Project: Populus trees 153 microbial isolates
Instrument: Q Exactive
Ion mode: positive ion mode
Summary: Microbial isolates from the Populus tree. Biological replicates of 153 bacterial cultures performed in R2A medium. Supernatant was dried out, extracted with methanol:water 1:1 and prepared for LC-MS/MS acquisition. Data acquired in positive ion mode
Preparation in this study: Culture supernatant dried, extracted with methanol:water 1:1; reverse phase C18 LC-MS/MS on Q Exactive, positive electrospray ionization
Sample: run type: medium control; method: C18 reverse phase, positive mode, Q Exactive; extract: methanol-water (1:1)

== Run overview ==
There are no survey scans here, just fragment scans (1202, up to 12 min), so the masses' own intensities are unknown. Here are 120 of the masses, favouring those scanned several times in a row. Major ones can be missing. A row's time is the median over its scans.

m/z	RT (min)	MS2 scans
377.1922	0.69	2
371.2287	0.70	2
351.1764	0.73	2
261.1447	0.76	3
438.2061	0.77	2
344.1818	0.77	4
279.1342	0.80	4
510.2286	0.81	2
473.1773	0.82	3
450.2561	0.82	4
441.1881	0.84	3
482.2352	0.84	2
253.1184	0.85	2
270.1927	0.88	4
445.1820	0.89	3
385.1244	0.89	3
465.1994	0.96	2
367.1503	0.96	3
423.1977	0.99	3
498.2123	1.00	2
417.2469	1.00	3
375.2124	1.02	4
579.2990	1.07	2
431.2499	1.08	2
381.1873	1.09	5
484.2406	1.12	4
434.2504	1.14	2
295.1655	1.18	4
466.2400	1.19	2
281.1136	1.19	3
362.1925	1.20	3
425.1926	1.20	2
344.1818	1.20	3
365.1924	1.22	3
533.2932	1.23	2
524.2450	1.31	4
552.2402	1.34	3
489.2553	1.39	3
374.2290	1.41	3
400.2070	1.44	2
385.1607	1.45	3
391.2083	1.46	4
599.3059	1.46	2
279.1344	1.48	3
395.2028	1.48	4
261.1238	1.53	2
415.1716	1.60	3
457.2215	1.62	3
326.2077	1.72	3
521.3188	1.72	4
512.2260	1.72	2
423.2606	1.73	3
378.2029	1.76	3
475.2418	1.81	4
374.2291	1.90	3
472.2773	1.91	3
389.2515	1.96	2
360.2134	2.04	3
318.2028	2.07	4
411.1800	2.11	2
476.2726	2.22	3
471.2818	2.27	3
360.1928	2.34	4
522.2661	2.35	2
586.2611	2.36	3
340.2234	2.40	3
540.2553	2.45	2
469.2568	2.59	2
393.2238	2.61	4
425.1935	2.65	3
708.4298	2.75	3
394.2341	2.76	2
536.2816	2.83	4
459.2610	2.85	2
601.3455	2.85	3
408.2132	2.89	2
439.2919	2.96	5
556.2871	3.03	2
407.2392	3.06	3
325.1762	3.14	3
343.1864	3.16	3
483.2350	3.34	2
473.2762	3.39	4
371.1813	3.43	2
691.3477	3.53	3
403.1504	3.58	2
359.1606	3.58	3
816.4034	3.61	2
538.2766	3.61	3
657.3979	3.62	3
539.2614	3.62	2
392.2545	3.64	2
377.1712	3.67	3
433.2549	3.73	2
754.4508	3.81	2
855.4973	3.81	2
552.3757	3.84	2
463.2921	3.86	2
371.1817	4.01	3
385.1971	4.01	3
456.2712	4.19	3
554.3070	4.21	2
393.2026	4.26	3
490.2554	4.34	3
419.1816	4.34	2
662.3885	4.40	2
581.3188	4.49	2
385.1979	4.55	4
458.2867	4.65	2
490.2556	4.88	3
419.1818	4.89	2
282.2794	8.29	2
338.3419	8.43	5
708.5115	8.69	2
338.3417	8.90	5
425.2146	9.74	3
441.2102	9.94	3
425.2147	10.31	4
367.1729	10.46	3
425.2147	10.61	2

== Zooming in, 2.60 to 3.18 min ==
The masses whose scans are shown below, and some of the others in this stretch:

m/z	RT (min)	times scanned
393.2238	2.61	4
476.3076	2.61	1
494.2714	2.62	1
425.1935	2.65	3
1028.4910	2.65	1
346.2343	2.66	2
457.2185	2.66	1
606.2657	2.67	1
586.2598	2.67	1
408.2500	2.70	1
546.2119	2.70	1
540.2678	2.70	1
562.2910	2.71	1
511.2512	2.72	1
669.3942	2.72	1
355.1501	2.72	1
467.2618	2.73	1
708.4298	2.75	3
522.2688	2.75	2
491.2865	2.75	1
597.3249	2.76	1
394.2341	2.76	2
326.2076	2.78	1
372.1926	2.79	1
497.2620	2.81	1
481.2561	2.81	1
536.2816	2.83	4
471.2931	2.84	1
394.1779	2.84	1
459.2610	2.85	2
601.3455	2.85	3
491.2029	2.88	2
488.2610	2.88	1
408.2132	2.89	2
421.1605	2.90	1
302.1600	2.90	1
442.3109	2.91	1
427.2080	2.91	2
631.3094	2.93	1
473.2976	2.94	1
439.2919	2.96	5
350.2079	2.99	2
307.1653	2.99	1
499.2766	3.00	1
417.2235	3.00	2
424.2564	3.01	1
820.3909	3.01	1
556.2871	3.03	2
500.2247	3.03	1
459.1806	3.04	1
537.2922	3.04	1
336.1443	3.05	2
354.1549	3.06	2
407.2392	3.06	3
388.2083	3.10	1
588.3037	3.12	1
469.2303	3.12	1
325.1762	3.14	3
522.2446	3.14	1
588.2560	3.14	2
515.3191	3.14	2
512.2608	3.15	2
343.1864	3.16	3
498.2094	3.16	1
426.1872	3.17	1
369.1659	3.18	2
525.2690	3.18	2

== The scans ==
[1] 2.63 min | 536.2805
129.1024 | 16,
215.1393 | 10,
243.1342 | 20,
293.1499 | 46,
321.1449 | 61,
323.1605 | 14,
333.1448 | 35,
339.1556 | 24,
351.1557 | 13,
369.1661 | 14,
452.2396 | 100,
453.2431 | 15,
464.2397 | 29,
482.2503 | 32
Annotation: Tentative composition C23H42N3O11+. This scan alone may not settle the call. Confidence 0.57.
Peak assignments:
- 215.1393 C10H19N2O3+
- 243.1342 C11H19N2O4+
- 293.1499 C15H21N2O4+
- 452.2396 C22H34N3O7+
- 464.2397 C23H34N3O7+
- 482.2503 C23H36N3O8+ (3 H2O lost)

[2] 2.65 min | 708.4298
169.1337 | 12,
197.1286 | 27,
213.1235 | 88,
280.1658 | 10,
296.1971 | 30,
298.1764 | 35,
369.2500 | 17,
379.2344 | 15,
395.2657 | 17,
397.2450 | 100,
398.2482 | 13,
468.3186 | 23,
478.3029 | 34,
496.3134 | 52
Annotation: [M+H]+ of C34H57N7O9; probably CC(C)C(NC(=O)C(NC(=O)C1CCCN1C(=O)C(N)C(C)O)C(C)C)C(=O)NC(C(=O)N1CCCC1C(=O)N1CCCC1C(=O)O)C(C)C or a near isomer. Confidence 0.80. Likely class: Polypeptides.
Peak assignments:
- 169.1337 C9H17N2O+
- 197.1286 C10H17N2O2+
- 213.1235 C10H17N2O3+
- 280.1658 C14H22N3O3+
- 296.1971 C15H26N3O3+
- 298.1764 C14H24N3O4+
- 496.3134 C24H42N5O6+

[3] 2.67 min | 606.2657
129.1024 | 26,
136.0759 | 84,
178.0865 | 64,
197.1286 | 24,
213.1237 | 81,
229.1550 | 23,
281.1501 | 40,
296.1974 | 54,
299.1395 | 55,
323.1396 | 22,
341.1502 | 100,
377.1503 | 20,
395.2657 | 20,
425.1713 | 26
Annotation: Formula candidates: C29H40N3O11+ 0.17.

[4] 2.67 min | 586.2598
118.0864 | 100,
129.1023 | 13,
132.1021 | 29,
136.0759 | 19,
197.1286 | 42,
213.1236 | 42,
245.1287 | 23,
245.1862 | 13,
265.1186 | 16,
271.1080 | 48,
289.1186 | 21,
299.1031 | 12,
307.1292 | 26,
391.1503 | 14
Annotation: Small ions: 132.1021 C6H14NO2+, 118.0864 C5H12NO2+.

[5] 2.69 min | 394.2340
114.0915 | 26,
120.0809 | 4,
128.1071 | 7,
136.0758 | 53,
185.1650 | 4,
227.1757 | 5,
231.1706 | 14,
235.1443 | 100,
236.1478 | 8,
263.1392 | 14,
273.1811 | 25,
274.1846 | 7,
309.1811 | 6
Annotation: Ion C20H32N3O5+, likely [M+H]+ of C20H31N3O5; structure open. Confidence 0.96.
Peak assignments:
- 114.0915 C6H12NO+
- 128.1071 C7H14NO+
- 227.1757 C12H23N2O2+ (C8H9NO3 lost)
- 231.1706 C11H23N2O3+ (C9H9NO2 lost)
- 235.1443 C13H19N2O2+ (C7H13NO3 lost)
- 263.1392 C14H19N2O3+ (C6H13NO2 lost)
- 273.1811 C13H25N2O4+ (C7H7NO lost)
- 309.1811 C16H25N2O4+ (C4H7NO lost)
Ranked candidates for C20H31N3O5 [M+H]+:
- Tyr-Val-Leu, CC(C)CC(NC(=O)C(NC(=O)C(N)Cc1ccc(O)cc1)C(C)C)C(=O)O, p=0.11
- Tyr-Val-Ile, CCC(C)C(NC(=O)C(NC(=O)C(N)Cc1ccc(O)cc1)C(C)C)C(=O)O, p=0.07
- something else, p=0.82

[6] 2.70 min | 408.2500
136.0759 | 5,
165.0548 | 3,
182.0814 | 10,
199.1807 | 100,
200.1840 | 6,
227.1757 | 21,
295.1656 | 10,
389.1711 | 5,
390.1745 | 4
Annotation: Tentatively Ile-Leu-Tyr, CCC(C)C(N)C(=O)NC(CC(C)C)C(=O)NC(Cc1ccc(O)cc1)C(=O)O or a related isomer (C21H33N3O5, [M+H]+). Confidence 0.52. Likely class: Polypeptides.
Peak assignments:
- 182.0814 C9H12NO3+
- 199.1807 C11H23N2O+
- 227.1757 C12H23N2O2+ (C9H11NO3 lost)
- 295.1656 C15H23N2O4+ (C6H11NO lost)

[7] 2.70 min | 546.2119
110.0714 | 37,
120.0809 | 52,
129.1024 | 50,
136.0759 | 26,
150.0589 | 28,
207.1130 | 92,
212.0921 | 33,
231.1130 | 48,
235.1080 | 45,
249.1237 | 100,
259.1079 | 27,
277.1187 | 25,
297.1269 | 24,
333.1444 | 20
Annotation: Ion C23H36N3O10S+, likely [M+H]+ of C23H35N3O10S; structure open. Confidence 0.83.
Peak assignments:
- 110.0714 C5H8N3+
- 150.0589 C5H12NO2S+
- 207.1130 C11H15N2O2+
- 212.0921 C10H14NO4+
- 231.1130 C13H15N2O2+
- 235.1080 C12H15N2O3+
- 249.1237 C13H17N2O3+
- 259.1079 C14H15N2O3+
- 277.1187 C14H17N2O4+
- 333.1444 C17H21N2O5+

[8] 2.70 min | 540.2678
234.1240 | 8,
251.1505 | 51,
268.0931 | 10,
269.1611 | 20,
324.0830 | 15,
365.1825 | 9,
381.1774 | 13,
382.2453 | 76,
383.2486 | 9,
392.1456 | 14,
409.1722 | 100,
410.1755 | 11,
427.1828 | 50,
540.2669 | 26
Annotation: Tentative composition C24H38N5O9+. Confidence 0.75.
Peak assignments:
- 234.1240 C12H16N3O2+
- 251.1505 C12H19N4O2+
- 268.0931 C11H14N3O5+
- 269.1611 C12H21N4O3+
- 324.0830 C13H14N3O7+
- 365.1825 C17H25N4O5+ (C7H13NO4 lost)
- 381.1774 C17H25N4O6+ (C7H13NO3 lost)
- 392.1456 C18H22N3O7+ (C6H16N2O2 lost)
- 409.1722 C18H25N4O7+ (C6H13NO2 lost)
- 427.1828 C18H27N4O8+ (C6H11NO lost)
- 540.2669 C24H38N5O9+ (precursor)

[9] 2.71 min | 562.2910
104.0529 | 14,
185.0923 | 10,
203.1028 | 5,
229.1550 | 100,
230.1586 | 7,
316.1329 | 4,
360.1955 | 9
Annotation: Ion C24H44N5O8S+, likely [M+H]+ of C24H43N5O8S; structure open. Confidence 0.91.
Peak assignments:
- 104.0529 C4H10NS+
- 185.0923 C8H13N2O3+
- 203.1028 C8H15N2O4+
- 229.1550 C11H21N2O3+
- 360.1955 C16H30N3O4S+

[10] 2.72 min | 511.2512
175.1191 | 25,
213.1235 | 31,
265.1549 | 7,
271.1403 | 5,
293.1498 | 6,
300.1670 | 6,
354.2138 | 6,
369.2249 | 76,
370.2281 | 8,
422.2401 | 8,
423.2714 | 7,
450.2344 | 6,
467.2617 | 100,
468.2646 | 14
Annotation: Neutral losses: CO2 to 467.2617.

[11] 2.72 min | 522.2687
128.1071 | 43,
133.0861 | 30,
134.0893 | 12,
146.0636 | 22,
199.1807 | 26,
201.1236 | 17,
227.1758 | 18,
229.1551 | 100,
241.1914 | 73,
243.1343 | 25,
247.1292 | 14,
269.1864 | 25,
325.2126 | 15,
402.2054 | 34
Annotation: Small ions: 133.0861 C6H13O3+, 128.1071 C7H14NO+. Often a marker: 133.0861 (polyethylene glycol unit); isomers are possible.

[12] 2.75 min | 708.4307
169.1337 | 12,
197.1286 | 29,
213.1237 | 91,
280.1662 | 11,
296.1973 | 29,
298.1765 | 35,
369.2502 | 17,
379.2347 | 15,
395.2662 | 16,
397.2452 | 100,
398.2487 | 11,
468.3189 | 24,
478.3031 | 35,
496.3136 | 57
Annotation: [M+H]+ of C34H57N7O9; probably CC(C)C(NC(=O)C(NC(=O)C1CCCN1C(=O)C(N)C(C)O)C(C)C)C(=O)NC(C(=O)N1CCCC1C(=O)N1CCCC1C(=O)O)C(C)C or a near isomer. Confidence 0.79. Likely class: Polypeptides.
Peak assignments:
- 169.1337 C9H17N2O+
- 197.1286 C10H17N2O2+
- 213.1237 C10H17N2O3+
- 280.1662 C14H22N3O3+
- 296.1973 C15H26N3O3+
- 369.2502 C18H33N4O4+
- 379.2347 C19H31N4O4+
- 395.2662 C20H35N4O4+
- 397.2452 C19H33N4O5+
- 496.3136 C24H42N5O6+

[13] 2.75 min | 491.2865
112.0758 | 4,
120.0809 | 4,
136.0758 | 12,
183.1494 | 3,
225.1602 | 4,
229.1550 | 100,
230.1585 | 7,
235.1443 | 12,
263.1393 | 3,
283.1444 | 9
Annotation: Ion C25H39N4O6+, likely [M+H]+ of C25H38N4O6; structure open. Confidence 0.95. Likely class: Carboxylic acids and derivatives.
Peak assignments:
- 225.1602 C12H21N2O2+
- 229.1550 C11H21N2O3+
- 235.1443 C13H19N2O2+
- 283.1444 C17H19N2O2+
Ranked candidates for C25H38N4O6 [M+H]+:
- tyrosyl-l-valyl-l-prolyl-l-leucine, CC(C)CC(NC(=O)C1CCCN1C(=O)C(NC(=O)C(N)Cc1ccc(O)cc1)C(C)C)C(=O)O, p=0.46
- CCC(C)C(NC(=O)C1CCCN1C(=O)C(NC(=O)C(N)Cc1ccc(O)cc1)C(C)C)C(=O)O (in silico), p=0.09
- something else, p=0.45

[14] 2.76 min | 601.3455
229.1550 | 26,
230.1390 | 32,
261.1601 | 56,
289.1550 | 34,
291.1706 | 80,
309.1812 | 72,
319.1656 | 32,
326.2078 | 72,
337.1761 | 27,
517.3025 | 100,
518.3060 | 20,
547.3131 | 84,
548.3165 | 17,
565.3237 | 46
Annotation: Ion C28H49N4O10+, likely [M+H]+ of C28H48N4O10; structure open. Confidence 0.72.
Peak assignments:
- 229.1550 C11H21N2O3+
- 230.1390 C11H20NO4+
- 261.1601 C15H21N2O2+
- 289.1550 C16H21N2O3+
- 291.1706 C16H23N2O3+
- 309.1812 C16H25N2O4+
- 319.1656 C17H23N2O4+
- 326.2078 C16H28N3O4+
- 337.1761 C17H25N2O5+
- 547.3131 C28H43N4O7+ (3 H2O lost)
- 565.3237 C28H45N4O8+ (2 H2O lost)

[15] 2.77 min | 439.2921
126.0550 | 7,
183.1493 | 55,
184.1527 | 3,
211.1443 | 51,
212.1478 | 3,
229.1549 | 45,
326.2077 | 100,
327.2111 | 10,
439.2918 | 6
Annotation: Ion C22H39N4O5+, likely [M+H]+ of C22H38N4O5; structure open. Confidence 1.00. Likely class: Polypeptides.
Peak assignments:
- 126.0550 C6H8NO2+
- 183.1493 C10H19N2O+
- 211.1443 C11H19N2O2+
- 229.1549 C11H21N2O3+
- 326.2077 C16H28N3O4+ (C6H11NO lost)
- 439.2918 C22H39N4O5+ (precursor)
Ranked candidates for C22H38N4O5 [M+H]+:
- CC(C)CC(N)C(=O)N1CCCC1C(=O)N1CCCC1C(=O)NC(CC(C)C)C(=O)O, p=0.09
- CCC(C)C(N)C(=O)N1CCCC1C(=O)N1CCCC1C(=O)NC(CC(C)C)C(=O)O (in silico), p=0.07
- CCC(C)C(NC(=O)C1CCCN1C(=O)C1CCCN1C(=O)C(N)CC(C)C)C(=O)O (in silico), p=0.04
- CCC(C)C(N)C(=O)N1CCCC1C(=O)N1CCCC1C(=O)NC(C(=O)O)C(C)CC (in silico), p=0.04
- something else, p=0.76

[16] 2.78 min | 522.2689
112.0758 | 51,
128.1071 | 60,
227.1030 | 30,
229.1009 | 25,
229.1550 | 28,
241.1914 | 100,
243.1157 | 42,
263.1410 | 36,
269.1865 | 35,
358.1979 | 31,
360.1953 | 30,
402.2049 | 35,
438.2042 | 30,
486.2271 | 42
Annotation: Tentative composition C27H40NO9+. This spectrum alone may not be enough to confirm it.

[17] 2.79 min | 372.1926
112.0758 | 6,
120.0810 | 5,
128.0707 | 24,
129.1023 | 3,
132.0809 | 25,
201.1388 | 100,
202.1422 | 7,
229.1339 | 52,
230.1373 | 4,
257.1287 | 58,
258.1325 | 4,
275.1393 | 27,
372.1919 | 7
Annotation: Ion C20H26N3O4+, likely [M+H]+ of C20H25N3O4; structure open. Confidence 0.98. Likely class: Carboxylic acids and derivatives.
Peak assignments:
- 112.0758 C6H10NO+
- 128.0707 C6H10NO2+
- 132.0809 C9H10N+
- 201.1388 C13H17N2+ (C7H9NO4 lost)
- 229.1339 C14H17N2O+ (C6H9NO3 lost)
- 257.1287 C15H17N2O2+ (C5H9NO2 lost)
- 275.1393 C15H19N2O3+ (C5H7NO lost)
- 372.1919 C20H26N3O4+ (precursor)

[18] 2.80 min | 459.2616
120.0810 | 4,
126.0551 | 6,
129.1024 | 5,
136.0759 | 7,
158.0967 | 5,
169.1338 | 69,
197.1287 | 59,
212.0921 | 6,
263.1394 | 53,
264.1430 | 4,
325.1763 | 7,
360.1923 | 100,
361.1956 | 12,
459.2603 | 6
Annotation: Ion C24H35N4O5+, likely [M+H]+ of C24H34N4O5; structure open. Confidence 0.97. Likely class: Polypeptides.
Peak assignments:
- 126.0551 C6H8NO2+
- 158.0967 C11H12N+
- 169.1338 C9H17N2O+
- 197.1287 C10H17N2O2+
- 212.0921 C10H14NO4+
- 263.1394 C14H19N2O3+ (C10H16N2O2 lost)
- 325.1763 C16H25N2O5+ (C8H10N2 lost)
- 360.1923 C19H26N3O4+ (C5H9NO lost)
- 459.2603 C24H35N4O5+ (precursor)
Ranked candidates for C24H34N4O5 [M+H]+:
- CC(C)C(N)C(=O)N1CCCC1C(=O)N1CCCC1C(=O)NC(Cc1ccccc1)C(=O)O (in silico), p=0.23
- something else, p=0.77

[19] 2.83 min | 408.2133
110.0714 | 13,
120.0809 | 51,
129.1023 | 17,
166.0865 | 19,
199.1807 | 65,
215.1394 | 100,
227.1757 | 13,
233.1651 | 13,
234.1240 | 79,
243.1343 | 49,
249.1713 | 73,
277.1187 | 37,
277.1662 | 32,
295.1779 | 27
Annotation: Ion C20H30N3O6+, likely [M+H]+ of C20H29N3O6; structure open. Confidence 0.98.
Peak assignments:
- 110.0714 C5H8N3+
- 166.0865 C9H12NO2+
- 199.1807 C11H23N2O+
- 215.1394 C10H19N2O3+ (C10H11NO3 lost)
- 227.1757 C12H23N2O2+ (C8H7NO4 lost)
- 233.1651 C14H21N2O+ (C6H9NO5 lost)
- 234.1240 C12H16N3O2+ (C8H14O4 lost)
- 243.1343 C11H19N2O4+ (C9H11NO2 lost)
- 277.1187 C14H17N2O4+ (C6H13NO2 lost)
- 295.1779 C16H25NO4+•

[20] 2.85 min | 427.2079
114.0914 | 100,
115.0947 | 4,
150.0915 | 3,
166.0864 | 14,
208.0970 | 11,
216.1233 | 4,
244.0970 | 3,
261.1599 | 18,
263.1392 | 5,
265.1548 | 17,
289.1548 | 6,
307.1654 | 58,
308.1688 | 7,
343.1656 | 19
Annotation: Ion C20H31N2O8+, likely [M+H]+ of C20H30N2O8; structure open. Confidence 0.94.
Peak assignments:
- 114.0914 C6H12NO+
- 166.0864 C9H12NO2+
- 208.0970 C11H14NO3+
- 261.1599 C15H21N2O2+ (C5H10O6 lost)
- 263.1392 C14H19N2O3+ (C6H12O5 lost)
- 265.1548 C14H21N2O3+ (C6H10O5 lost)
- 289.1548 C16H21N2O3+ (C4H10O5 lost)
- 307.1654 C16H23N2O4+ (C4H8O4 lost)
- 343.1656 C19H23N2O4+

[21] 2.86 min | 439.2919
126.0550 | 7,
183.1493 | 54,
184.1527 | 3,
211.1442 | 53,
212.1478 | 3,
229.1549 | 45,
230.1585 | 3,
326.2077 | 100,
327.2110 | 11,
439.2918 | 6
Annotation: Ion C22H39N4O5+, likely [M+H]+ of C22H38N4O5; structure open. Confidence 1.00. Likely class: Polypeptides.
Peak assignments:
- 126.0550 C6H8NO2+
- 183.1493 C10H19N2O+
- 211.1442 C11H19N2O2+
- 229.1549 C11H21N2O3+
- 326.2077 C16H28N3O4+ (C6H11NO lost)
- 439.2918 C22H39N4O5+ (precursor)
Ranked candidates for C22H38N4O5 [M+H]+:
- CC(C)CC(N)C(=O)N1CCCC1C(=O)N1CCCC1C(=O)NC(CC(C)C)C(=O)O, p=0.09
- CCC(C)C(N)C(=O)N1CCCC1C(=O)N1CCCC1C(=O)NC(CC(C)C)C(=O)O (in silico), p=0.07
- CCC(C)C(NC(=O)C1CCCN1C(=O)C1CCCN1C(=O)C(N)CC(C)C)C(=O)O (in silico), p=0.04
- CCC(C)C(N)C(=O)N1CCCC1C(=O)N1CCCC1C(=O)NC(C(=O)O)C(C)CC (in silico), p=0.04
- something else, p=0.76

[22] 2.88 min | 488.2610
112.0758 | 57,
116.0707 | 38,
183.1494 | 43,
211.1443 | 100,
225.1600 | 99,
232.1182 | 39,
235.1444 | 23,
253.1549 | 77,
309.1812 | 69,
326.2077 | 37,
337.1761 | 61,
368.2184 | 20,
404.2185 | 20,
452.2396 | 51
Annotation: Ion C22H38N3O9+, likely [M+H]+ of C22H37N3O9; structure open. Confidence 0.95. Likely class: Carboxylic acids and derivatives.
Peak assignments:
- 112.0758 C6H10NO+
- 116.0707 C5H10NO2+
- 183.1494 C10H19N2O+
- 211.1443 C11H19N2O2+
- 225.1600 C12H21N2O2+
- 232.1182 C10H18NO5+
- 235.1444 C13H19N2O2+
- 253.1549 C13H21N2O3+
- 309.1812 C16H25N2O4+ (C6H13NO5 lost)
- 326.2077 C16H28N3O4+ (C6H10O5 lost)
- 337.1761 C17H25N2O5+ (C5H13NO4 lost)
- 368.2184 C18H30N3O5+ (C4H8O4 lost)
- 404.2185 C21H30N3O5+
- 452.2396 C22H34N3O7+ (2 H2O lost)

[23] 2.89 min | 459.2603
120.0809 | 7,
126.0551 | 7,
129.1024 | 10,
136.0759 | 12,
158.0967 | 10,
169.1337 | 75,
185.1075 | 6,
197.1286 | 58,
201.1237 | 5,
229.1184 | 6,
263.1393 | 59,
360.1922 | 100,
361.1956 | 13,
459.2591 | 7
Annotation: Ion C24H35N4O5+, likely [M+H]+ of C24H34N4O5; structure open. Confidence 0.96. Likely class: Polypeptides.
Peak assignments:
- 126.0551 C6H8NO2+
- 158.0967 C11H12N+
- 169.1337 C9H17N2O+
- 185.1075 C12H13N2+
- 197.1286 C10H17N2O2+
- 201.1237 C9H17N2O3+
- 229.1184 C10H17N2O4+
- 263.1393 C14H19N2O3+ (C10H16N2O2 lost)
- 360.1922 C19H26N3O4+ (C5H9NO lost)
- 459.2591 C24H35N4O5+ (precursor)
Ranked candidates for C24H34N4O5 [M+H]+:
- CC(C)C(N)C(=O)N1CCCC1C(=O)N1CCCC1C(=O)NC(Cc1ccccc1)C(=O)O (in silico), p=0.23
- something else, p=0.77

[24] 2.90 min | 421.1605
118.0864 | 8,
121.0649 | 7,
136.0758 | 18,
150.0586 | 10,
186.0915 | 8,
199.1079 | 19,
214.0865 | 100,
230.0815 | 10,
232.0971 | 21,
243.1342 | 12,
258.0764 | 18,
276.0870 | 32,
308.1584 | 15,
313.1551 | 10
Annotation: Ion C20H25N2O8+, likely [M+H]+ of C20H24N2O8; structure open. Confidence 0.82.
Peak assignments:
- 118.0864 C5H12NO2+
- 121.0649 C8H9O+
- 186.0915 C12H12NO+
- 199.1079 C9H15N2O3+
- 214.0865 C13H12NO2+
- 230.0815 C13H12NO3+ (C7H13NO5 lost)
- 232.0971 C13H14NO3+ (C7H11NO5 lost)
- 243.1342 C11H19N2O4+ (C9H6O4 lost)
- 258.0764 C14H12NO4+ (C6H13NO4 lost)
- 276.0870 C14H14NO5+ (C6H11NO3 lost)
- 313.1551 C18H21N2O3+ (C2H4O5 lost)

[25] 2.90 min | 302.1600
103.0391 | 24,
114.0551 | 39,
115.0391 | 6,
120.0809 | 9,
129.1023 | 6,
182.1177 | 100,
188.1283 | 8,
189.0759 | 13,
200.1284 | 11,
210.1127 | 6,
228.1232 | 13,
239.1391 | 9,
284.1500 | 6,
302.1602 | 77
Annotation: The ion is C14H24NO6+. Confidence 0.99.
Peak assignments:
- 103.0391 C4H7O3+ (C10H17NO3 lost)
- 114.0551 C5H8NO2+ (C9H16O4 lost)
- 115.0391 C5H7O3+ (C9H17NO3 lost)
- 182.1177 C10H16NO2+ (C4H8O4 lost)
- 188.1283 C9H18NO3+ (C5H6O3 lost)
- 189.0759 C8H13O5+ (C6H11NO lost)
- 200.1284 C10H18NO3+ (C4H6O3 lost)
- 210.1127 C11H16NO3+ (C3H8O3 lost)
- 228.1232 C11H18NO4+ (C3H6O2 lost)
- 284.1500 C14H22NO5+ (H2O lost)
- 302.1602 C14H24NO6+ (precursor)

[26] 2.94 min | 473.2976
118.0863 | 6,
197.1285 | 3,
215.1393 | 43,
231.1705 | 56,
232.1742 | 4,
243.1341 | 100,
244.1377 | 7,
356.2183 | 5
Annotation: Ion C22H41N4O7+, likely [M+H]+ of C22H40N4O7; structure open. Confidence 0.99.
Peak assignments:
- 118.0863 C5H12NO2+
- 215.1393 C10H19N2O3+
- 231.1705 C11H23N2O3+
- 243.1341 C11H19N2O4+
- 356.2183 C17H30N3O5+ (C5H11NO2 lost)

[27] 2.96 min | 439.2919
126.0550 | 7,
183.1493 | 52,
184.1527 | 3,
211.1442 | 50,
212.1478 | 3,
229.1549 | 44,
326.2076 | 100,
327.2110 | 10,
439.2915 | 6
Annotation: Ion C22H39N4O5+, likely [M+H]+ of C22H38N4O5; structure open. Confidence 1.00. Likely class: Polypeptides.
Peak assignments:
- 126.0550 C6H8NO2+
- 183.1493 C10H19N2O+
- 211.1442 C11H19N2O2+
- 229.1549 C11H21N2O3+
- 326.2076 C16H28N3O4+ (C6H11NO lost)
- 439.2915 C22H39N4O5+ (precursor)
Ranked candidates for C22H38N4O5 [M+H]+:
- CC(C)CC(N)C(=O)N1CCCC1C(=O)N1CCCC1C(=O)NC(CC(C)C)C(=O)O, p=0.09
- CCC(C)C(N)C(=O)N1CCCC1C(=O)N1CCCC1C(=O)NC(CC(C)C)C(=O)O (in silico), p=0.07
- CCC(C)C(NC(=O)C1CCCN1C(=O)C1CCCN1C(=O)C(N)CC(C)C)C(=O)O (in silico), p=0.04
- CCC(C)C(N)C(=O)N1CCCC1C(=O)N1CCCC1C(=O)NC(C(=O)O)C(C)CC (in silico), p=0.04
- something else, p=0.76

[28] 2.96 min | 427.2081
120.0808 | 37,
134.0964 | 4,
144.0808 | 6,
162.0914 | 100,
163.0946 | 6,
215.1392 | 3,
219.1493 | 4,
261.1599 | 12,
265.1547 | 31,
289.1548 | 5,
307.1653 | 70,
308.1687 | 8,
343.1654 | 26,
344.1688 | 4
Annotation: Ion C20H31N2O8+, likely [M+H]+ of C20H30N2O8; structure open. Confidence 0.99. Likely class: Carboxylic acids and derivatives.
Peak assignments:
- 134.0964 C9H12N+
- 144.0808 C10H10N+
- 162.0914 C10H12NO+
- 261.1599 C15H21N2O2+ (C5H10O6 lost)
- 265.1547 C14H21N2O3+ (C6H10O5 lost)
- 289.1548 C16H21N2O3+ (C4H10O5 lost)
- 307.1653 C16H23N2O4+ (C4H8O4 lost)
- 343.1654 C19H23N2O4+

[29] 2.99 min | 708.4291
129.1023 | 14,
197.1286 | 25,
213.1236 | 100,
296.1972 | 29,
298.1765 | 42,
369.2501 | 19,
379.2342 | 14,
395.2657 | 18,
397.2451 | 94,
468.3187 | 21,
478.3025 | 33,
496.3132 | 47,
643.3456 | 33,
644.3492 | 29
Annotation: Tentatively CC(C)C(NC(=O)C(NC(=O)C1CCCN1C(=O)C(N)C(C)O)C(C)C)C(=O)NC(C(=O)N1CCCC1C(=O)N1CCCC1C(=O)O)C(C)C or a related isomer (C34H57N7O9, [M+H]+). Confidence 0.51. Likely class: Polypeptides.
Peak assignments:
- 197.1286 C10H17N2O2+
- 213.1236 C10H17N2O3+
- 296.1972 C15H26N3O3+
- 298.1765 C14H24N3O4+
- 496.3132 C24H42N5O6+

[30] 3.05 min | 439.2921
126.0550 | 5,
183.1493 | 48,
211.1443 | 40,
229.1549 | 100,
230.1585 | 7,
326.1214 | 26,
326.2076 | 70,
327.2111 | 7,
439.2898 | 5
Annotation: Ion C22H39N4O5+, likely [M+H]+ of C22H38N4O5; structure open. Confidence 0.99. Likely class: Polypeptides.
Peak assignments:
- 126.0550 C6H8NO2+
- 183.1493 C10H19N2O+
- 211.1443 C11H19N2O2+
- 229.1549 C11H21N2O3+
- 326.2076 C16H28N3O4+ (C6H11NO lost)
- 439.2898 C22H39N4O5+ (precursor)
Ranked candidates for C22H38N4O5 [M+H]+:
- CC(C)CC(N)C(=O)N1CCCC1C(=O)N1CCCC1C(=O)NC(CC(C)C)C(=O)O, p=0.09
- CCC(C)C(N)C(=O)N1CCCC1C(=O)N1CCCC1C(=O)NC(CC(C)C)C(=O)O (in silico), p=0.07
- CCC(C)C(NC(=O)C1CCCN1C(=O)C1CCCN1C(=O)C(N)CC(C)C)C(=O)O (in silico), p=0.04
- CCC(C)C(N)C(=O)N1CCCC1C(=O)N1CCCC1C(=O)NC(C(=O)O)C(C)CC (in silico), p=0.04
- something else, p=0.76

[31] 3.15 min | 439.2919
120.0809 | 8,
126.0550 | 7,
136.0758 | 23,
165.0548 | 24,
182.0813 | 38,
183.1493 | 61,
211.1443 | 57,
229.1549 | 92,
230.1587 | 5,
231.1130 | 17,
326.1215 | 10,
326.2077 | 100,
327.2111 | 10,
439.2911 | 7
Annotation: Ion C22H39N4O5+, likely [M+H]+ of C22H38N4O5; structure open. Confidence 0.96. Likely class: Polypeptides.
Peak assignments:
- 126.0550 C6H8NO2+
- 165.0548 C9H9O3+
- 182.0813 C9H12NO3+
- 183.1493 C10H19N2O+
- 211.1443 C11H19N2O2+
- 229.1549 C11H21N2O3+
- 231.1130 C13H15N2O2+
- 326.2077 C16H28N3O4+ (C6H11NO lost)
- 439.2911 C22H39N4O5+ (precursor)
Ranked candidates for C22H38N4O5 [M+H]+:
- CC(C)CC(N)C(=O)N1CCCC1C(=O)N1CCCC1C(=O)NC(CC(C)C)C(=O)O, p=0.09
- CCC(C)C(N)C(=O)N1CCCC1C(=O)N1CCCC1C(=O)NC(CC(C)C)C(=O)O (in silico), p=0.07
- CCC(C)C(NC(=O)C1CCCN1C(=O)C1CCCN1C(=O)C(N)CC(C)C)C(=O)O (in silico), p=0.04
- CCC(C)C(N)C(=O)N1CCCC1C(=O)N1CCCC1C(=O)NC(C(=O)O)C(C)CC (in silico), p=0.04
- something else, p=0.76

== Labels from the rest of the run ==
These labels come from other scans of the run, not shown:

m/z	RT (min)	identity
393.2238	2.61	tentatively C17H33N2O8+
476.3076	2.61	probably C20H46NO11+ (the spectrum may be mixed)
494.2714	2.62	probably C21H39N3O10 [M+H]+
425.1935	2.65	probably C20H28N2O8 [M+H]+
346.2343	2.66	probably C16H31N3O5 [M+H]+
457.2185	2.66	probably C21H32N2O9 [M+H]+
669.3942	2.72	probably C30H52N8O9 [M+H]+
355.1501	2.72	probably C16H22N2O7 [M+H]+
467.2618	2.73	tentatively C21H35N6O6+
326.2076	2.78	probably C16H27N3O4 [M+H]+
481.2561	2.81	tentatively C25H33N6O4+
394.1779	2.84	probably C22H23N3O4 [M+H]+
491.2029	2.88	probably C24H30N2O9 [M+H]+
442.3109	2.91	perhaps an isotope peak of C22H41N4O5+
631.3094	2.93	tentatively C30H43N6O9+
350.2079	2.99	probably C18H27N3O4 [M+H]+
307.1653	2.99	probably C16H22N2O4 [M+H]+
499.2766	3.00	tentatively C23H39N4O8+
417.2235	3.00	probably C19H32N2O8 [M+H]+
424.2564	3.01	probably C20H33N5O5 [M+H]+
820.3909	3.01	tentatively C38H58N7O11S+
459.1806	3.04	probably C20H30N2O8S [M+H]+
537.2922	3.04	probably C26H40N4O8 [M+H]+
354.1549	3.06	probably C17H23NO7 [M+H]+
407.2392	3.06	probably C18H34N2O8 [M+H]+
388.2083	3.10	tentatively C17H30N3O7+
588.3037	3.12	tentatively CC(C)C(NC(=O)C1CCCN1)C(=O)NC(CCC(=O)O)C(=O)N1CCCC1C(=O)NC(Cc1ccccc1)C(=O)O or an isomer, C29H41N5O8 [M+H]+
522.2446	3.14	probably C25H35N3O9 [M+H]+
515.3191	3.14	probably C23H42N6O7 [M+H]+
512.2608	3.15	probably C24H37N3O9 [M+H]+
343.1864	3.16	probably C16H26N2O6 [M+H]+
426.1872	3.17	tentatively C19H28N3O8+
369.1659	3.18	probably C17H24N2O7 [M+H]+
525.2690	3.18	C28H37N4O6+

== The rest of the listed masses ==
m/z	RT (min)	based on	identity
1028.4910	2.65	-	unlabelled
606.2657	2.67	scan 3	unlabelled
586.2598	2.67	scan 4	unlabelled
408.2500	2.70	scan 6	tentatively Ile-Leu-Tyr or an isomer, C21H33N3O5 [M+H]+
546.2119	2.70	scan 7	probably C23H35N3O10S [M+H]+
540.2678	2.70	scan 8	tentatively C24H38N5O9+
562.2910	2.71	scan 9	probably C24H43N5O8S [M+H]+
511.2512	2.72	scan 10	unlabelled
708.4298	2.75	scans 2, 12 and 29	likely CC(C)C(NC(=O)C(NC(=O)C1CCCN1C(=O)C(N)C(C)O)C(C)C)C(=O)NC(C(=O)N1CCCC1C(=O)N1CCCC1C(=O)O)C(C)C or an isomer, C34H57N7O9 [M+H]+
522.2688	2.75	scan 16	tentatively C27H40NO9+
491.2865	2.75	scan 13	probably C25H38N4O6 [M+H]+
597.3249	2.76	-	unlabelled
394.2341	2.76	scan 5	probably C20H31N3O5 [M+H]+
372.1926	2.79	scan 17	probably C20H25N3O4 [M+H]+
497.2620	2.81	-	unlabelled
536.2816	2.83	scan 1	tentatively C23H42N3O11+
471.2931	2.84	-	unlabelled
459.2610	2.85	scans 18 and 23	probably C24H34N4O5 [M+H]+
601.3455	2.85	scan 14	probably C28H48N4O10 [M+H]+
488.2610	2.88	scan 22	probably C22H37N3O9 [M+H]+
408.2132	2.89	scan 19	probably C20H29N3O6 [M+H]+
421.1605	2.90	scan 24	probably C20H24N2O8 [M+H]+
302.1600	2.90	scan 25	C14H24NO6+
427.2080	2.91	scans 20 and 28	probably C20H30N2O8 [M+H]+
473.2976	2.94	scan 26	probably C22H40N4O7 [M+H]+
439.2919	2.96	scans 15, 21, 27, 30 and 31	probably C22H38N4O5 [M+H]+
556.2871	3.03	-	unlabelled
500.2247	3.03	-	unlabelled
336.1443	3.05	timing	probably [M+H-H2O]+ of the molecule that gives 354.1549 (C17H23NO7)
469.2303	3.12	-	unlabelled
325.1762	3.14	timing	probably [M+H-H2O]+ of the molecule that gives 343.1864 (C16H26N2O6)
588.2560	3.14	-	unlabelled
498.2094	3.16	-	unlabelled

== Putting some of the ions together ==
- At 3.06 min, 2 masses probably come from one molecule, C17H23NO7: 354.1549 [M+H]+ and 336.1443 [M+H-H2O]+.
- At 3.16 min, 2 masses probably come from one molecule, C16H26N2O6: 343.1864 [M+H]+ and 325.1762 [M+H-H2O]+.